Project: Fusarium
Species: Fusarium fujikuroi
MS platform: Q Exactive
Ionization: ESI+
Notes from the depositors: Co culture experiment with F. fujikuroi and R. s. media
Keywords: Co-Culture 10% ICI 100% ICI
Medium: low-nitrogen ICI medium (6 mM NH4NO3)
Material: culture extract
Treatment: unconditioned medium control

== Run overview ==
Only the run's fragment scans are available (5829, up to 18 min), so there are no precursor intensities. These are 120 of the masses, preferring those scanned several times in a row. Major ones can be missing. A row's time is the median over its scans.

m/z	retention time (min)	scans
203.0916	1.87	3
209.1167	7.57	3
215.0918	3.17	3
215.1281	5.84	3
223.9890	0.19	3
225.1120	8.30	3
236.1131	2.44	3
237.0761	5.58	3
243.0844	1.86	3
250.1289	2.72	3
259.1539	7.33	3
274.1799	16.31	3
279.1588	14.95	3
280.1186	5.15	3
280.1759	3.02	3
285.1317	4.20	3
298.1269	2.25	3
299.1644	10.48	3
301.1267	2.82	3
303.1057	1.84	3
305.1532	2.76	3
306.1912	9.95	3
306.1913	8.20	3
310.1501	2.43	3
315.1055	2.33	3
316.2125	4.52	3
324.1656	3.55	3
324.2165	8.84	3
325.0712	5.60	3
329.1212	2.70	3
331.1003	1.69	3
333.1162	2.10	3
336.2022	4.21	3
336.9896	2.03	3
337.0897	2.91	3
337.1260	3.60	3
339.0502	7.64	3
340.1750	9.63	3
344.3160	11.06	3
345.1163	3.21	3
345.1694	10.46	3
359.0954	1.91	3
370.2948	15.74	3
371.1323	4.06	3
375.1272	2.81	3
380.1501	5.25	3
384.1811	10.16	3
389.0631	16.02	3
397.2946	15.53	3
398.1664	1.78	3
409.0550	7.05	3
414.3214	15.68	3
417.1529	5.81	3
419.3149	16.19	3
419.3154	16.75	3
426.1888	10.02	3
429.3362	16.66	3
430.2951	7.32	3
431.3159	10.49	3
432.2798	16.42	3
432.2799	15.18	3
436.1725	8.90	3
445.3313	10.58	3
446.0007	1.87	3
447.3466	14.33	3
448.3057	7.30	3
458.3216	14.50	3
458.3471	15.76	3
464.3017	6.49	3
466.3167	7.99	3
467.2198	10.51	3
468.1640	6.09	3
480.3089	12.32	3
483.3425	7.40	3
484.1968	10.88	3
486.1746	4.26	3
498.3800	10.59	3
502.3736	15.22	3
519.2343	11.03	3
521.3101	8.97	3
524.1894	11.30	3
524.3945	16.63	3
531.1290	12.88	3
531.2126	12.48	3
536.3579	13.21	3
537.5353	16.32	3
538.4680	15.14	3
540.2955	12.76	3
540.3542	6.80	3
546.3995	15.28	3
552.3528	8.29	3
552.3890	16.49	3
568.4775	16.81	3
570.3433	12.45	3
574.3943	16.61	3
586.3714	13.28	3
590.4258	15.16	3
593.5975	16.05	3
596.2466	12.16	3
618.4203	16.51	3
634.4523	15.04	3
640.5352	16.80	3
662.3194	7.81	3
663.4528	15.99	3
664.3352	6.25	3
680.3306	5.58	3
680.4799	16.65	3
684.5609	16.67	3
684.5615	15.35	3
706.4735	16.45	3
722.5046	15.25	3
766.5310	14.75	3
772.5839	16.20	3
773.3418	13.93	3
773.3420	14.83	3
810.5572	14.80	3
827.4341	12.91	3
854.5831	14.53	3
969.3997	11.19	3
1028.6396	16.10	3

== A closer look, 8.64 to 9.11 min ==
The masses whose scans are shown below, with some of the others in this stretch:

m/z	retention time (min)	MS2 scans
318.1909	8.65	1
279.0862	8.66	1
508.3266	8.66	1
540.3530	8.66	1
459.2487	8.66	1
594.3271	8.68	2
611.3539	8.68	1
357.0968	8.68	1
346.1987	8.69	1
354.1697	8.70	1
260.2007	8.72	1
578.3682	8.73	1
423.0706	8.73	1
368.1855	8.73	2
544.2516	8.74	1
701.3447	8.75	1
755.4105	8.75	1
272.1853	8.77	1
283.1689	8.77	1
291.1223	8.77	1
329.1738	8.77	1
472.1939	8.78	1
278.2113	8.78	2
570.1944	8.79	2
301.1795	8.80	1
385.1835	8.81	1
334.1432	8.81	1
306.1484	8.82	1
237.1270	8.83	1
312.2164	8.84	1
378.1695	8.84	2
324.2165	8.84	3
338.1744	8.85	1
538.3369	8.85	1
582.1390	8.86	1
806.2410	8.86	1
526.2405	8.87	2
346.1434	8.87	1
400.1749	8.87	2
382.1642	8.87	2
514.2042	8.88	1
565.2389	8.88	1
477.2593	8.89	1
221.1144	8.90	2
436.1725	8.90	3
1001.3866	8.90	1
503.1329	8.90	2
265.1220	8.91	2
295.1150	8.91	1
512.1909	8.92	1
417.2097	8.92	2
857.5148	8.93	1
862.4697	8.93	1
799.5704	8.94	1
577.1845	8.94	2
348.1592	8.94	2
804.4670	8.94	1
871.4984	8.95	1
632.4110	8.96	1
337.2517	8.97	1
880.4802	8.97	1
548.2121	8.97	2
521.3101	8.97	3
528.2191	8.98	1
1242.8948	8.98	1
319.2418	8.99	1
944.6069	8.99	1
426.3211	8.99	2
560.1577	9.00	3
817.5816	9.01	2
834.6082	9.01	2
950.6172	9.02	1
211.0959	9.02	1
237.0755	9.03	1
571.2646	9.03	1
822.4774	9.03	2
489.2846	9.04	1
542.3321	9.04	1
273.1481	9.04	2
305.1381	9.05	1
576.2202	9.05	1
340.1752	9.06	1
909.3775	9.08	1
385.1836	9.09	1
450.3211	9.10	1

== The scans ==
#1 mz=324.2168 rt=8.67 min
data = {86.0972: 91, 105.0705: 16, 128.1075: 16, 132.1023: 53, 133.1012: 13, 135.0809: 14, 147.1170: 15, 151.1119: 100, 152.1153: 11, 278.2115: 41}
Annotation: Neutral formula C18H29NO4 ([M+H]+); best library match JA-L-Ile, SMILES OC(=O)C(NC(=O)CC1CCC(=O)C1CC=CCC)C(C)CC. Regioisomers cannot be ruled out by MS2. Compound class: Organic acids and derivatives > Carboxylic acids and derivatives.
Annotated peaks: 86.0972 C5H12N+ | 105.0705 C8H9+ | 128.1075 C7H14NO+ | 132.1023 C6H14NO2+ | 133.1012 C10H13+ | 147.1170 C11H15+ | 151.1119 C10H15O+ | 278.2115 C17H28NO2+ (CH2O2 lost)

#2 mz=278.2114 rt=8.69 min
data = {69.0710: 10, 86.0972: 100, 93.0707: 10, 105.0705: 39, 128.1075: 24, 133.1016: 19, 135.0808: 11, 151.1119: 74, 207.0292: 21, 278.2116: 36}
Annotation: The ion is C17H28NO2+.
Annotated peaks: 69.0710 C5H9+ | 86.0972 C5H12N+ | 93.0707 C7H9+ | 105.0705 C8H9+ | 128.1075 C7H14NO+ | 133.1016 C10H13+ | 135.0808 C9H11O+ | 151.1119 C10H15O+ | 278.2116 C17H28NO2+ precursor

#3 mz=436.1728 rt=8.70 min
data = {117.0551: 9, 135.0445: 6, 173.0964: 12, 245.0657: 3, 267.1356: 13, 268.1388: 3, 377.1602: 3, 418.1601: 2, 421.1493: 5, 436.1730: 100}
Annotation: The ion is C23H27NNaO6+. This ion alone may not settle the call.
Annotated peaks: 117.0551 C5H9O3+ | 135.0445 C8H7O2+ | 173.0964 C12H13O+ | 245.0657 C11H12NNaO4+• | 267.1356 C16H20NaO2+ | 377.1602 C21H24NNaO4+• | 421.1493 C22H24NNaO6+• | 436.1730 C23H27NNaO6+ precursor

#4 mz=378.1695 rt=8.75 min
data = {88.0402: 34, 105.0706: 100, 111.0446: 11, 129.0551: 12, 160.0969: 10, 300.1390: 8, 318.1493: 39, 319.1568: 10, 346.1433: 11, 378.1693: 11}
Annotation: The ion is C23H24NO4+. This ion alone may not settle the call.
Annotated peaks: 88.0402 C3H6NO2+ | 105.0706 C8H9+ | 111.0446 C6H7O2+ | 129.0551 C6H9O3+ | 160.0969 C7H14NO3+ | 300.1390 C21H18NO+ (C2H6O3 lost) | 318.1493 C21H20NO2+ (C2H4O2 lost) | 319.1568 C21H21NO2+• | 346.1433 C22H20NO3+ (CH4O lost) | 378.1693 C23H24NO4+ precursor

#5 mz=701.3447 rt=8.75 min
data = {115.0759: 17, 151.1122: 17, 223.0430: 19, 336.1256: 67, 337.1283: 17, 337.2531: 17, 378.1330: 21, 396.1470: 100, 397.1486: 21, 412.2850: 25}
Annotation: By mass alone: 151.1122 C10H15O+, 115.0759 C6H11O2+.

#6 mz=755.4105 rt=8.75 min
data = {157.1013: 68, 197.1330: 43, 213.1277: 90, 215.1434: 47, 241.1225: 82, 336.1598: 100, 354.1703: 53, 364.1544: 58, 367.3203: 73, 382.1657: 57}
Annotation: By mass alone: 157.1013 C12H13+. Ranked ion formulas (unconfirmed): C41H59N2O11+ 0.17.

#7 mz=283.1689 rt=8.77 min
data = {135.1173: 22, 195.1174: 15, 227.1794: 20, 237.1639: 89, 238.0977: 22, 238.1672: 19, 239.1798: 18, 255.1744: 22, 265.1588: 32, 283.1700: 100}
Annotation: The ion is C19H23O2+.
Annotated peaks: 135.1173 C10H15+ | 195.1174 C15H15+ (C4H8O2 lost) | 227.1794 C17H23+ (C2O2 lost) | 237.1639 C18H21+ (CH2O2 lost) | 239.1798 C18H23+ (CO2 lost) | 255.1744 C18H23O+ (CO lost) | 265.1588 C19H21O+ (H2O lost) | 283.1700 C19H23O2+ precursor

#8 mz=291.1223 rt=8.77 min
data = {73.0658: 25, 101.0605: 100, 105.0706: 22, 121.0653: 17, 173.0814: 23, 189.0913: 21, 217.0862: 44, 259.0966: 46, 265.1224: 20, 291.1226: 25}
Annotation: The ion is C16H19O5+.
Annotated peaks: 73.0658 C4H9O+ | 101.0605 C5H9O2+ | 105.0706 C8H9+ | 121.0653 C8H9O+ | 173.0814 C8H13O4+ | 189.0913 C12H13O2+ | 217.0862 C13H13O3+ (C3H6O2 lost) | 259.0966 C15H15O4+ (CH4O lost) | 291.1226 C16H19O5+ precursor

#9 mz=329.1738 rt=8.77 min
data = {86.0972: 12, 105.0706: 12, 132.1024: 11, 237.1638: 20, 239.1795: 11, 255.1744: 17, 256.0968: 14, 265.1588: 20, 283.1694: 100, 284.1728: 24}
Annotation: Formula only (level 4): ion C20H25O4+; adduct uncertain.
Annotated peaks: 105.0706 C8H9+ | 237.1638 C18H21+ (C2H4O4 lost) | 239.1795 C18H23+ (C2H2O4 lost) | 255.1744 C18H23O+ (C2H2O3 lost) | 265.1588 C19H21O+ (CH2O2 + H2O lost) | 283.1694 C19H23O2+ (CH2O2 lost)

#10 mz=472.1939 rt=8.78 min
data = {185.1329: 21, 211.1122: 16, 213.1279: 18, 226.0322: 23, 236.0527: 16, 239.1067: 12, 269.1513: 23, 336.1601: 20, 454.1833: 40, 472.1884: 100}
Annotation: Ranked ion formulas (unconfirmed): C23H31NNaO8+ 0.75. If right, neutral C23H31NO8, [M+Na]+. Assuming C23H31NNaO8+: fragments: 454.1833 C23H29NNaO7+, 336.1601 C21H22NO3+, 269.1513 C16H22NaO2+, 239.1067 C16H15O2+, 236.0527 C9H11NNaO5+, 226.0322 C7H9NNaO6+, 213.1279 C15H17O+, 211.1122 C15H15O+, 185.1329 C14H17+.

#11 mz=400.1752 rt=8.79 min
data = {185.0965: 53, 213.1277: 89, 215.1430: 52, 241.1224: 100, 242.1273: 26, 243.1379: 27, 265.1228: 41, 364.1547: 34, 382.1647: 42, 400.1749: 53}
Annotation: Best ion formula, uncertain: C22H26NO6+.
Annotated peaks: 185.0965 C13H13O+ | 213.1277 C15H17O+ | 215.1430 C15H19O+ | 241.1224 C16H17O2+ | 243.1379 C16H19O2+ | 265.1228 C18H17O2+ | 364.1547 C22H22NO4+ (2 H2O lost) | 382.1647 C22H24NO5+ (H2O lost) | 400.1749 C22H26NO6+ precursor

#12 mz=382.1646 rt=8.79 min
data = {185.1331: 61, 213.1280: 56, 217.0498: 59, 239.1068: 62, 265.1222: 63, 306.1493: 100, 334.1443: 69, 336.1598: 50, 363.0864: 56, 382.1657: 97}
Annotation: The ion is C22H24NO5+.
Annotated peaks: 185.1331 C14H17+ | 213.1280 C15H17O+ | 217.0498 C12H9O4+ | 239.1068 C16H15O2+ | 265.1222 C18H17O2+ | 306.1493 C20H20NO2+ (C2H4O3 lost) | 334.1443 C21H20NO3+ (CH4O2 lost) | 336.1598 C21H22NO3+ (CH2O2 lost) | 382.1657 C22H24NO5+ precursor

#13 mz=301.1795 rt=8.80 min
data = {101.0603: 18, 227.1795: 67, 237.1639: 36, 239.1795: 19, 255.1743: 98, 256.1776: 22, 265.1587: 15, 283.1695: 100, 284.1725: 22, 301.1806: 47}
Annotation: The ion is C19H25O3+.
Annotated peaks: 101.0603 C5H9O2+ | 227.1795 C17H23+ (C2H2O3 lost) | 237.1639 C18H21+ (CH2O2 + H2O lost) | 239.1795 C18H23+ (CH2O3 lost) | 255.1743 C18H23O+ (CH2O2 lost) | 265.1587 C19H21O+ (2 H2O lost) | 283.1695 C19H23O2+ (H2O lost) | 301.1806 C19H25O3+ precursor

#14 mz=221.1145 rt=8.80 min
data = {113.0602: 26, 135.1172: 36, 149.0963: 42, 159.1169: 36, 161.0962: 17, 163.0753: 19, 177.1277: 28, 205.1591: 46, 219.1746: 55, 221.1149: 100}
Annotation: Best ion formula, uncertain: C11H18NaO3+. This spectrum alone may not be enough to confirm it.

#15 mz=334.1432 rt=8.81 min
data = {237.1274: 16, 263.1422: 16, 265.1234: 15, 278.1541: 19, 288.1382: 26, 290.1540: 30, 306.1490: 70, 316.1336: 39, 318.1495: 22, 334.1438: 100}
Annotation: The ion is C21H20NO3+.
Annotated peaks: 237.1274 C17H17O+ (C4H3NO2 lost) | 265.1234 C18H17O2+ (C3H3NO lost) | 278.1541 C19H20NO+ (C2O2 lost) | 288.1382 C20H18NO+ (CH2O2 lost) | 290.1540 C20H20NO+ (CO2 lost) | 306.1490 C20H20NO2+ (CO lost) | 316.1336 C21H18NO2+ (H2O lost) | 334.1438 C21H20NO3+ precursor

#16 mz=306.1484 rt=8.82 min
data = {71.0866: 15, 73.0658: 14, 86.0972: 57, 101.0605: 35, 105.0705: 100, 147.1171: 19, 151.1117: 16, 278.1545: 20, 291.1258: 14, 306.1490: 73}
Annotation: Best ion formula, uncertain: C20H20NO2+. May be an in-source fragment.
Annotated peaks: 71.0866 C5H11+ | 73.0658 C4H9O+ | 86.0972 C5H12N+ | 101.0605 C5H9O2+ | 105.0705 C8H9+ | 147.1171 C11H15+ | 151.1117 C10H15O+ | 278.1545 C19H20NO+ (CO lost) | 291.1258 C19H17NO2+• | 306.1490 C20H20NO2+ precursor

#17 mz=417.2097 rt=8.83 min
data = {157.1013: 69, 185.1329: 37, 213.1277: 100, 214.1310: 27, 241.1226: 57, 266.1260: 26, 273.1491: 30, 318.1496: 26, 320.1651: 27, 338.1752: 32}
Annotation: Probably not a sample metabolite as such: calcium adduct ion, CaC18H37N2O4S+.

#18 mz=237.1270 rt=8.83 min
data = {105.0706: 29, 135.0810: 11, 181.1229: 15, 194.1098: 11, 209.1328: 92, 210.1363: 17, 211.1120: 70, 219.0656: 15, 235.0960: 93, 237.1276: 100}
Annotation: Best ion formula, uncertain: C17H17O+.
Annotated peaks: 105.0706 C8H9+ | 135.0810 C9H11O+ | 194.1098 C15H14+• | 209.1328 C16H17+ (CO lost) | 211.1120 C15H15O+ (C2H2 lost) | 237.1276 C17H17O+ precursor

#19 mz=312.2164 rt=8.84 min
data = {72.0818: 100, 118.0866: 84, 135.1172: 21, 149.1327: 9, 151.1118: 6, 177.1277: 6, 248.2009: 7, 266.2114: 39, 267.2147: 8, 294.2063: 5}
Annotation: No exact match. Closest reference: FA 12:2 amide of valine ([M+H]+ 296.2220), shifted by +15.9949 (+O). (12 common, 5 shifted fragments) Ion C17H30NO4+, neutral C17H29NO4. Treat the relationship as a lead only.
Annotated peaks: 72.0818 C4H10N+ | 118.0866 C5H12NO2+ | 135.1172 C10H15+ | 151.1118 C10H15O+ | 177.1277 C12H17O+ | 266.2114 C16H28NO2+ (CH2O2 lost) | 294.2063 C17H28NO3+ (H2O lost)

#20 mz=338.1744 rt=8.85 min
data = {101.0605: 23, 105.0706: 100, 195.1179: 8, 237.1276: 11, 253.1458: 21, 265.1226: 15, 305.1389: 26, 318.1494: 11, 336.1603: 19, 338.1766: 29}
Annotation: Best ion formula, uncertain: C21H24NO3+.
Annotated peaks: 101.0605 C5H9O2+ | 105.0706 C8H9+ | 195.1179 C15H15+ | 237.1276 C17H17O+ | 253.1458 C17H19NO+• | 265.1226 C18H17O2+ (C3H7NO lost) | 338.1766 C21H24NO3+ precursor

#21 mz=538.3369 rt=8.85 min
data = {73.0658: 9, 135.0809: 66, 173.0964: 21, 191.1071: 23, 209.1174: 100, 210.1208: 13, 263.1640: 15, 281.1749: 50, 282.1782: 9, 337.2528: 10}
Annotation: Best ion formula, uncertain: C29H48NO8+. This ion alone may not settle the call.
Annotated peaks: 73.0658 C4H9O+ | 135.0809 C9H11O+ | 173.0964 C12H13O+ | 191.1071 C12H15O2+ | 209.1174 C12H17O3+ | 263.1640 C16H23O3+ | 281.1749 C16H25O4+

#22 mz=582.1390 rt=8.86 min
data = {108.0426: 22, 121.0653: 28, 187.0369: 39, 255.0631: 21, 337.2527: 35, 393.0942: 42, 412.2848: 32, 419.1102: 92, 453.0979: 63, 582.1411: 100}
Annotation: Precursor loses C5H7NO3 to 453.0979. By mass alone: 121.0653 C8H9O+.

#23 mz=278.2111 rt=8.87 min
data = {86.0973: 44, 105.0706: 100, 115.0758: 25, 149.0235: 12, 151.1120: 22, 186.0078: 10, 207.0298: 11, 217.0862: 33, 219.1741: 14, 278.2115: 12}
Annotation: The ion is C17H28NO2+.
Annotated peaks: 86.0973 C5H12N+ | 105.0706 C8H9+ | 115.0758 C6H11O2+ | 151.1120 C10H15O+ | 219.1741 C15H23O+ (C2H5NO lost) | 278.2115 C17H28NO2+ precursor

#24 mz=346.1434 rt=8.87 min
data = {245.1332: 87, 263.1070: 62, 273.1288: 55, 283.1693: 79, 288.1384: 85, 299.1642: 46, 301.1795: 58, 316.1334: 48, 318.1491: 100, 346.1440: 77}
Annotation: Best ion formula, uncertain: C22H20NO3+. This ion alone may not settle the call.
Annotated peaks: 245.1332 C19H17+ | 263.1070 C18H15O2+ (C4H5NO lost) | 273.1288 C20H17O+ (C2H3NO2 lost) | 288.1384 C20H18NO+ (C2H2O2 lost) | 316.1334 C21H18NO2+ (CH2O lost) | 318.1491 C21H20NO2+ (CO lost) | 346.1440 C22H20NO3+ precursor

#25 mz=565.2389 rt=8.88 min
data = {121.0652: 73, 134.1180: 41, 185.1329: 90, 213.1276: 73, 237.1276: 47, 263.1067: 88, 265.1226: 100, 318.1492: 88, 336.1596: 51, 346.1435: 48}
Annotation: The ion is C27H37N2O11+. This ion alone may not settle the call.
Annotated peaks: 121.0652 C8H9O+ | 134.1180 C6H16NO2+ | 185.1329 C14H17+ | 213.1276 C15H17O+ | 237.1276 C17H17O+ | 263.1067 C18H15O2+ | 265.1226 C18H17O2+ | 336.1596 C21H22NO3+ | 346.1435 C19H22O6+•

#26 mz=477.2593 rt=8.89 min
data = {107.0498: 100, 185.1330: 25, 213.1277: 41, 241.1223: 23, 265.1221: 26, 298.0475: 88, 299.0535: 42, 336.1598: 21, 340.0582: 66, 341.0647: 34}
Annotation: Best ion formula, uncertain: C25H37N2O7+. A better scan would help confirm this.

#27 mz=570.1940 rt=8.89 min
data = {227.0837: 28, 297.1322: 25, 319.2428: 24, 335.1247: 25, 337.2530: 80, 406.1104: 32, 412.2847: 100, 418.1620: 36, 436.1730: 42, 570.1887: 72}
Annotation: Unknown.

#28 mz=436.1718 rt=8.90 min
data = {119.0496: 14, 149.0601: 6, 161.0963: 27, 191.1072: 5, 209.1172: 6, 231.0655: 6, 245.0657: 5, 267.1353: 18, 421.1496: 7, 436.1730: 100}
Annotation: Likely formula C23H27NO6 ([M+Na]+, ion C23H27NNaO6+). This ion alone may not settle the call.
Annotated peaks: 119.0496 C8H7O+ | 149.0601 C9H9O2+ | 161.0963 C11H13O+ | 191.1072 C12H15O2+ | 209.1172 C12H17O3+ | 231.0655 C13H11O4+ | 245.0657 C11H12NNaO4+• | 267.1353 C16H20NaO2+ | 421.1496 C22H24NNaO6+• | 436.1730 C23H27NNaO6+ precursor

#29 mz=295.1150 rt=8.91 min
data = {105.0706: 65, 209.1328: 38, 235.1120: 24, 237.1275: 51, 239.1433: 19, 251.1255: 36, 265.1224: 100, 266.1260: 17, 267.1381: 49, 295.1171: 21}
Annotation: Best ion formula, uncertain: C13H20NaO6+. This ion alone may not settle the call. Much of the strong signal is not assigned to this ion.

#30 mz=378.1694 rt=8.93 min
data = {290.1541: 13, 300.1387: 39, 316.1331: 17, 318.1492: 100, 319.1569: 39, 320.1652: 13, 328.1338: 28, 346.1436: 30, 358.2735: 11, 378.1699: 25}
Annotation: Best ion formula, uncertain: C23H24NO4+.
Annotated peaks: 290.1541 C20H20NO+ (C3H4O3 lost) | 300.1387 C21H18NO+ (C2H6O3 lost) | 316.1331 C21H18NO2+ (C2H6O2 lost) | 318.1492 C21H20NO2+ (C2H4O2 lost) | 319.1569 C21H21NO2+• | 320.1652 C21H22NO2+ (C2H2O2 lost) | 328.1338 C22H18NO2+ | 346.1436 C22H20NO3+ (CH4O lost) | 378.1699 C23H24NO4+ precursor

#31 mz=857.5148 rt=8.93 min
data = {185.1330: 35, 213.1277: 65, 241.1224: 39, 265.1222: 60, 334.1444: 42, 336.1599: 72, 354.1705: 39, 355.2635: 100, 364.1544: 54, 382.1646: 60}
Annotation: Not annotated.

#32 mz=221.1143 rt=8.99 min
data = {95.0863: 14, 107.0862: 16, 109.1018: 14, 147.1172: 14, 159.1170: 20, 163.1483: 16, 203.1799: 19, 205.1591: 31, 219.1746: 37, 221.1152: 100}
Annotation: Best ion formula, uncertain: C11H18NaO3+. This spectrum alone may not be enough to confirm it.
Annotated peaks: 95.0863 C7H11+ | 107.0862 C8H11+ | 109.1018 C8H13+ | 147.1172 C11H15+ | 221.1152 C11H18NaO3+ precursor

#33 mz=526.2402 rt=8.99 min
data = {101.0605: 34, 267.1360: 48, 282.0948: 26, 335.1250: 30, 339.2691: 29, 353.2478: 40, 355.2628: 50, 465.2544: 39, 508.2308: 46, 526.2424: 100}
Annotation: Likely formula C27H37NO8 ([M+Na]+, ion C27H37NNaO8+).
Annotated peaks: 101.0605 C5H9O2+ | 267.1360 C16H20NaO2+ | 282.0948 C11H17NNaO6+ | 335.1250 C19H20NaO4+ | 339.2691 C24H35O+ | 508.2308 C27H35NNaO7+ (H2O lost) | 526.2424 C27H37NNaO8+ precursor

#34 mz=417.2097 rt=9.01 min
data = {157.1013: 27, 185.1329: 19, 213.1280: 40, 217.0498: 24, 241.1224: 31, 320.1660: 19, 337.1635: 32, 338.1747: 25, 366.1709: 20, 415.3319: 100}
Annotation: Probably not a sample metabolite as such: calcium adduct ion, CaC18H37N2O4S+.

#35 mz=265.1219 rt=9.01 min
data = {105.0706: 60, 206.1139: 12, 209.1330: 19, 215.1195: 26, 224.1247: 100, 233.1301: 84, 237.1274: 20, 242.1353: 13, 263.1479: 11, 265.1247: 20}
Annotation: The ion is C18H17O2+. A better scan would help confirm this. Much of the strong signal is not assigned to this ion.

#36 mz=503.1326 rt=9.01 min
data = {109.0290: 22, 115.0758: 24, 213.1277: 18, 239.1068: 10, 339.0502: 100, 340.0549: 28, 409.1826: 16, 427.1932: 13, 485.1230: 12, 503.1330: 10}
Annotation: Precursor loses H2O to 485.1230. Ranked ion formulas (unconfirmed): C20H27N2O11S+ 0.69; C20H24FN2O12+ 0.14; C23H24ClN4O7+ 0.13. If right, neutral C20H26N2O11S, [M+H]+. Assuming C20H27N2O11S+: peaks explained: 485.1230 C20H25N2O10S+, 213.1277 C15H17O+, 115.0758 C6H11O2+, 109.0290 C6H5O2+.

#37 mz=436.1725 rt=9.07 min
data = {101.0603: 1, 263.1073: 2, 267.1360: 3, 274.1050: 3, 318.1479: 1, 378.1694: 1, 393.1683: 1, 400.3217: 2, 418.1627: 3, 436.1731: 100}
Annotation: Best ion formula, uncertain: C23H27NNaO6+.
Annotated peaks: 101.0603 C5H9O2+ | 263.1073 C18H15O2+ | 267.1360 C16H20NaO2+ | 274.1050 C13H17NNaO4+ | 318.1479 C19H21NNaO2+ | 393.1683 C22H26NaO5+ (HNCO lost) | 418.1627 C23H25NNaO5+ (H2O lost) | 436.1731 C23H27NNaO6+ precursor

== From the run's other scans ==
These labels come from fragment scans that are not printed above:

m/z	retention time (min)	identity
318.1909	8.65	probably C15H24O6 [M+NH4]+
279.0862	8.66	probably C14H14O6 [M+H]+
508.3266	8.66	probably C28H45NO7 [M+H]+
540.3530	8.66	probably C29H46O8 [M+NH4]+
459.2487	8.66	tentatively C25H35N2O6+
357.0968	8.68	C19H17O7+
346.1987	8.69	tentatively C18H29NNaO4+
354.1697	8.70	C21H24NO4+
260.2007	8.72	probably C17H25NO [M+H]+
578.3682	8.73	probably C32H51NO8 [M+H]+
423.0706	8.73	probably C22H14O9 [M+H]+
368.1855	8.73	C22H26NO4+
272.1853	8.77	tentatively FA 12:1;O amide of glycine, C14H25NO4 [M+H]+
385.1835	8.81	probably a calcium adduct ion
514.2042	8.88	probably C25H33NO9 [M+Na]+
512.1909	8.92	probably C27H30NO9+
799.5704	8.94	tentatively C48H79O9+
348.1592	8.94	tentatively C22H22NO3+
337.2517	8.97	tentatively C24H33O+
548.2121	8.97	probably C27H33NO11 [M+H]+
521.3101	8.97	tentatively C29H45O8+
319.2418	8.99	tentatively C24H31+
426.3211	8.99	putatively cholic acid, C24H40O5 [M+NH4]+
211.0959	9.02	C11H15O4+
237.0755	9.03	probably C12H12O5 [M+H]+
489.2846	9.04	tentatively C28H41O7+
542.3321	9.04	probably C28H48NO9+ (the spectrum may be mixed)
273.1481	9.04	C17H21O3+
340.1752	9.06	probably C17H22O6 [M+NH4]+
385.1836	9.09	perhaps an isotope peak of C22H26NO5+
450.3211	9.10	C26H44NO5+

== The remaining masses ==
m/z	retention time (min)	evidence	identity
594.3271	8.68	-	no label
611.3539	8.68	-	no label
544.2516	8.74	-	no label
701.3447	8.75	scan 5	no label
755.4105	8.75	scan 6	no label
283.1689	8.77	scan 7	C19H23O2+
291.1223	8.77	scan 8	C16H19O5+
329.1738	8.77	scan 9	C20H25O4+
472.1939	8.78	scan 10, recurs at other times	no label (perhaps background, or a peak's tail)
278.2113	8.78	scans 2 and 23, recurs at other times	C17H28NO2+ (perhaps background, or a peak's tail)
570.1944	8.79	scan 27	no label
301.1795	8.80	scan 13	C19H25O3+
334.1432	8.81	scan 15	C21H20NO3+
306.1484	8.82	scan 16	tentatively C20H20NO2+
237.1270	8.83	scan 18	tentatively C17H17O+
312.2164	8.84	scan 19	probably C17H29NO4 [M+H]+
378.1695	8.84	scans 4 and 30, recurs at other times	probably C23H24NO4+ (perhaps background, or a peak's tail)
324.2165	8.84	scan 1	putatively JA-L-Ile or an isomer, C18H29NO4 [M+H]+
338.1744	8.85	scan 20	tentatively C21H24NO3+
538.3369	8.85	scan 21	tentatively C29H48NO8+
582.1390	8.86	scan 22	no label
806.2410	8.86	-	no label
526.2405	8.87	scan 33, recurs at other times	probably C27H37NO8 [M+Na]+ (perhaps background, or a peak's tail)
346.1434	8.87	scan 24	tentatively C22H20NO3+
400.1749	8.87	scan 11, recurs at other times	tentatively C22H26NO6+ (perhaps background, or a peak's tail)
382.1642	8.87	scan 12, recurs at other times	C22H24NO5+ (perhaps background, or a peak's tail)
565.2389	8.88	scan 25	probably C27H37N2O11+
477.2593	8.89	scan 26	tentatively C25H37N2O7+
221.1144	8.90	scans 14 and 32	tentatively C11H18NaO3+
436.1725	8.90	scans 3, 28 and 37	probably C23H27NO6 [M+Na]+
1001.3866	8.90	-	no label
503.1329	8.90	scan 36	no label
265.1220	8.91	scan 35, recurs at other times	probably C18H17O2+ (the spectrum may be mixed) (perhaps background, or a peak's tail)
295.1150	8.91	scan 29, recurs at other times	tentatively C13H20NaO6+ (the spectrum may be mixed) (perhaps background, or a peak's tail)
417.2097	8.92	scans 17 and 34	probably a calcium adduct ion
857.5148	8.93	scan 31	no label
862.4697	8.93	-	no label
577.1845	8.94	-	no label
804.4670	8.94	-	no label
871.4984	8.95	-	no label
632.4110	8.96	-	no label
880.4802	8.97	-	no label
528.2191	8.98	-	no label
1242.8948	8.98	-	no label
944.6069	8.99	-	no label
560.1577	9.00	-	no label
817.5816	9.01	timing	probably [2M+H]+ of the molecule that gives 426.3211 (putatively cholic acid)
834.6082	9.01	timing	probably [2M+NH4]+ of the molecule that gives 426.3211 (putatively cholic acid)
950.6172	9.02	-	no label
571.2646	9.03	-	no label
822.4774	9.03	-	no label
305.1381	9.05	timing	probably [M+H-H2O]+ of the molecule that gives 340.1752 (C17H22O6)
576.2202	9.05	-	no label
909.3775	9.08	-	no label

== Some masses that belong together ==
- At 8.99 min, 3 masses probably come from one molecule, putatively cholic acid (C24H40O5): 426.3211 [M+NH4]+, 817.5816 [2M+H]+ and 834.6082 [2M+NH4]+.
- At 9.06 min, 2 masses probably come from one molecule, C17H22O6: 340.1752 [M+NH4]+ and 305.1381 [M+H-H2O]+.